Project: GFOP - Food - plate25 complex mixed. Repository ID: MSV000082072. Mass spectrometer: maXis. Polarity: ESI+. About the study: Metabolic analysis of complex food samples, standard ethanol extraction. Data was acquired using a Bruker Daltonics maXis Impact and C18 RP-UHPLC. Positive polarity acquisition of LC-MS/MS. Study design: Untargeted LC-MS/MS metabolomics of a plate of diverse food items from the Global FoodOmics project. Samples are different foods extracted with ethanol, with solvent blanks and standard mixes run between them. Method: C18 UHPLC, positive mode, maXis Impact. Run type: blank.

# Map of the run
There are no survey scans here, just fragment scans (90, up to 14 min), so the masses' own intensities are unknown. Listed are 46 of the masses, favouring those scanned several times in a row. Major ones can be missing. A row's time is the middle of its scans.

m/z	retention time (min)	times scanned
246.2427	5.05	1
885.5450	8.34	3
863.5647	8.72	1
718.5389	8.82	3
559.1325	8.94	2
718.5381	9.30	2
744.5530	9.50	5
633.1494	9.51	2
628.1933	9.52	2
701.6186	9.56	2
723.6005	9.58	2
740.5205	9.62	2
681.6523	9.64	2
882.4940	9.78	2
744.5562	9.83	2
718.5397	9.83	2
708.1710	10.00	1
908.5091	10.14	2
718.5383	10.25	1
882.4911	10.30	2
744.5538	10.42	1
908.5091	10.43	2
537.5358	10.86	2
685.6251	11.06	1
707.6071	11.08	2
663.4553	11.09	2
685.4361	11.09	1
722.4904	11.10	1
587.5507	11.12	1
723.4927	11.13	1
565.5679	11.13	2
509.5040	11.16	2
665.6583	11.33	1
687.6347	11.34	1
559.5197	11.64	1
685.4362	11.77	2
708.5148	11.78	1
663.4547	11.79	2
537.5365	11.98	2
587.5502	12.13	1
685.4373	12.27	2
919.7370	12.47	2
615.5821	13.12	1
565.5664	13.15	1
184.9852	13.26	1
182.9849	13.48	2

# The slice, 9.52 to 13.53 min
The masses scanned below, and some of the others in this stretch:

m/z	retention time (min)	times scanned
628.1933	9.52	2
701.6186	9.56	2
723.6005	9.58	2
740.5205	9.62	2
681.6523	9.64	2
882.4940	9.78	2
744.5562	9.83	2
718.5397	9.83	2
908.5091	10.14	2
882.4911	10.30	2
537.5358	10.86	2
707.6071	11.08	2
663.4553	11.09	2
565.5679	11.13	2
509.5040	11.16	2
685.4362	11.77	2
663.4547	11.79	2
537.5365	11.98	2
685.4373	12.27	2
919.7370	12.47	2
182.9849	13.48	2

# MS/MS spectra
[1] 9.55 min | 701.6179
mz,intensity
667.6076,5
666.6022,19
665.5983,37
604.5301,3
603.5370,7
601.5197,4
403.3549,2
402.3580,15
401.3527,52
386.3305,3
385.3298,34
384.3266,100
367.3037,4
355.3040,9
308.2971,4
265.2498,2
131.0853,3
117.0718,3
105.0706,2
Tentative composition C44H81N2O4+. Likely class: Fatty Acyls.
Possible structures for C44H80N2O4 [M+H]+ (probability): CCCCCCC(O)CCCCCCCCCCC(=O)NCc1cccc(CNC(=O)CCCCCCCCCCC(O)CCCCCC)c1 (0.28) | CCCCCCC(O)CCCCCCCCCCC(=O)NCc1ccc(CNC(=O)CCCCCCCCCCC(O)CCCCCC)cc1 (0.17) | CCCCCCCC(O)CCCCCCCCCC(=O)NCc1cccc(CNC(=O)CCCCCCCCCC(O)CCCCCCC)c1 (0.03) | none of these (0.52)
Fragment ions: 666.6022 = C44H78N2O2+• | 665.5983 = C44H77N2O2+ | 601.5197 = C39H69O4+ | 401.3527 = C26H45N2O+ | 384.3266 = C26H42NO+

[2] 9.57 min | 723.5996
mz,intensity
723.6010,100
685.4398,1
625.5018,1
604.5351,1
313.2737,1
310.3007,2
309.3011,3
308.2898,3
Tentative composition C44H80N2NaO4+. This ion alone may not settle the call.
Fragment ions: 723.6010 = C44H80N2NaO4+ (precursor) | 313.2737 = C19H37O3+ | 308.2898 = C18H39NNaO+

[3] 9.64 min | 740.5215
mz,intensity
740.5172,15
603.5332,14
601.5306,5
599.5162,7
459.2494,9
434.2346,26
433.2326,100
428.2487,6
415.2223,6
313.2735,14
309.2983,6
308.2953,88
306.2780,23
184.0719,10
Tentative composition C39H76NNaO8P+.
Possible structures for C39H76NO8P [M+Na]+ (probability): CCCCCCC=CCCCCCCCCCC(=O)NCCOP(=O)(O)OCC(O)COC(=O)CCCCCCCCCCCCCCC (0.50) | none of these (0.50)
Fragment ions: 740.5172 = C39H76NNaO8P+ (precursor) | 603.5332 = C37H72NaO4+ | 601.5306 = C36H74O4P+ | 313.2735 = C19H37O3+ | 308.2953 = C20H38NO+

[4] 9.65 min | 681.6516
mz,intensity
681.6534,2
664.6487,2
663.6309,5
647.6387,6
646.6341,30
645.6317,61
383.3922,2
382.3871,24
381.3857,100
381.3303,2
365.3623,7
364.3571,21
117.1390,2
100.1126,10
Tentatively CCCCCCC(O)CCCCCCCCCCC(=O)NCCCCCCNC(=O)CCCCCCCCCCC(O)CCCCCC or a related isomer (C42H84N2O4, [M+H]+). Likely class: Fatty Acyls.
Fragment ions: 681.6534 = C42H85N2O4+ (precursor) | 645.6317 = C42H81N2O2+ | 381.3857 = C24H49N2O+ | 364.3571 = C24H46NO+ | 100.1126 = C6H14N+

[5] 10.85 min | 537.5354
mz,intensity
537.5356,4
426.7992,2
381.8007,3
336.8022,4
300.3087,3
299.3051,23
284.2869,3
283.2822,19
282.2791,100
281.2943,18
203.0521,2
Tentatively N-[2-(hexadecanoylamino)ethyl]hexadecanamide, CCCCCCCCCCCCCCCC(=O)NCCNC(=O)CCCCCCCCCCCCCCC or a related isomer (C34H68N2O2, [M+H]+). Likely class: Fatty Acyls. This scan alone may not settle the call.
Fragment ions: 537.5356 = C34H69N2O2+ (precursor) | 299.3051 = C18H39N2O+ | 282.2791 = C18H36NO+ | 281.2943 = C18H37N2+

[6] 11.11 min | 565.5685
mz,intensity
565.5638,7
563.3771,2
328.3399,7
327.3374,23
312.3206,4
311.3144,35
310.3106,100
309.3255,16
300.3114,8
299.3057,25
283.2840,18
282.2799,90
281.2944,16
Tentatively N-[2-(hexadecanoylamino)ethyl]octadecanamide, CCCCCCCCCCCCCCCCCC(=O)NCCNC(=O)CCCCCCCCCCCCCCC or a related isomer (C36H72N2O2, [M+H]+). Likely class: Fatty Acyls.
Possible structures for C36H72N2O2 [M+H]+ (probability): N-[2-(hexadecanoylamino)ethyl]octadecanamide, CCCCCCCCCCCCCCCCCC(=O)NCCNC(=O)CCCCCCCCCCCCCCC (0.43) | none of these (0.57)
Fragment ions: 565.5638 = C36H73N2O2+ (precursor) | 327.3374 = C20H43N2O+ | 310.3106 = C20H40NO+ | 309.3255 = C20H41N2+ | 299.3057 = C18H39N2O+ | 282.2799 = C18H36NO+ | 281.2944 = C18H37N2+

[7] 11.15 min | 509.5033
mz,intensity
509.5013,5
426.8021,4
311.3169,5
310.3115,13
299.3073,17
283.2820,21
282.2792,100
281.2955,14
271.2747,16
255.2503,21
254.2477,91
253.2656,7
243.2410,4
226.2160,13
Tentatively N-[2-(tetradecanoylamino)ethyl]hexadecanamide, CCCCCCCCCCCCCCCC(=O)NCCNC(=O)CCCCCCCCCCCCC or a related isomer (C32H64N2O2, [M+H]+).
Fragment ions: 509.5013 = C32H65N2O2+ (precursor) | 310.3115 = C20H40NO+ | 282.2792 = C18H36NO+ | 281.2955 = C18H37N2+ | 271.2747 = C16H35N2O+ | 254.2477 = C16H32NO+ | 226.2160 = C14H28NO+

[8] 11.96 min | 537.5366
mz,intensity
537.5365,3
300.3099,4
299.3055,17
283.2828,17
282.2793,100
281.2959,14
Tentatively N-[2-(hexadecanoylamino)ethyl]hexadecanamide, CCCCCCCCCCCCCCCC(=O)NCCNC(=O)CCCCCCCCCCCCCCC or a related isomer (C34H68N2O2, [M+H]+). Likely class: Fatty Acyls.
Fragment ions: 537.5365 = C34H69N2O2+ (precursor) | 299.3055 = C18H39N2O+ | 282.2793 = C18H36NO+ | 281.2959 = C18H37N2+

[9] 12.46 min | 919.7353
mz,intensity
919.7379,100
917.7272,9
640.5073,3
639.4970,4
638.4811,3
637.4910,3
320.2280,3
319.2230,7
Tentative composition C57H100NaO7+.

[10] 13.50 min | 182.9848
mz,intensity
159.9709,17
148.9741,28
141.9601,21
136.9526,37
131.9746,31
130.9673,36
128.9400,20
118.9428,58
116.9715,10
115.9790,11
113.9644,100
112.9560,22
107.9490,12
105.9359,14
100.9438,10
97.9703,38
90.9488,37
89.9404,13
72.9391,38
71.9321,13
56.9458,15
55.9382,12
Reads as inorganic or metal-containing ion.

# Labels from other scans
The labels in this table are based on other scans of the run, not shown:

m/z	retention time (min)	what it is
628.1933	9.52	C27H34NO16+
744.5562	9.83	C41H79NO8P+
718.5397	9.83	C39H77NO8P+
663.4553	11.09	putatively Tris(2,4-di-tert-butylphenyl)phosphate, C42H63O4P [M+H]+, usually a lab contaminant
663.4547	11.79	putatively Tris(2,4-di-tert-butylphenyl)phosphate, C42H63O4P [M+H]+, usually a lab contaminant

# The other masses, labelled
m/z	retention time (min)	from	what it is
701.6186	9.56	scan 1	tentatively C44H81N2O4+
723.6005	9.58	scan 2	tentatively C44H80N2NaO4+
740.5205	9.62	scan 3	tentatively C39H76NNaO8P+
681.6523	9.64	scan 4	tentatively CCCCCCC(O)CCCCCCCCCCC(=O)NCCCCCCNC(=O)CCCCCCCCCCC(O)CCCCCC or an isomer, C42H84N2O4 [M+H]+, usually a lab contaminant
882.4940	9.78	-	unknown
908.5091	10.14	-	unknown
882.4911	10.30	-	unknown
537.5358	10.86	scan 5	tentatively N-[2-(hexadecanoylamino)ethyl]hexadecanamide or an isomer, C34H68N2O2 [M+H]+, usually a lab contaminant
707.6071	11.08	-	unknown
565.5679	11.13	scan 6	tentatively N-[2-(hexadecanoylamino)ethyl]octadecanamide or an isomer, C36H72N2O2 [M+H]+, usually a lab contaminant
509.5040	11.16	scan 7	tentatively N-[2-(tetradecanoylamino)ethyl]hexadecanamide or an isomer, C32H64N2O2 [M+H]+, usually a lab contaminant
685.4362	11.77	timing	probably [M+Na]+ of the molecule that gives 663.4547 (putatively Tris(2,4-di-tert-butylphenyl)phosphate), usually a lab contaminant
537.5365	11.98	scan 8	tentatively N-[2-(hexadecanoylamino)ethyl]hexadecanamide or an isomer, C34H68N2O2 [M+H]+, usually a lab contaminant
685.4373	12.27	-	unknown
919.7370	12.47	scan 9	tentatively C57H100NaO7+
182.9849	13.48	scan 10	probably an inorganic or metal-containing ion

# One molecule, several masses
- At 11.79 min, 2 masses probably come from one molecule, putatively Tris(2,4-di-tert-butylphenyl)phosphate (C42H63O4P), usually a lab contaminant: 663.4547 [M+H]+ and 685.4362 [M+Na]+.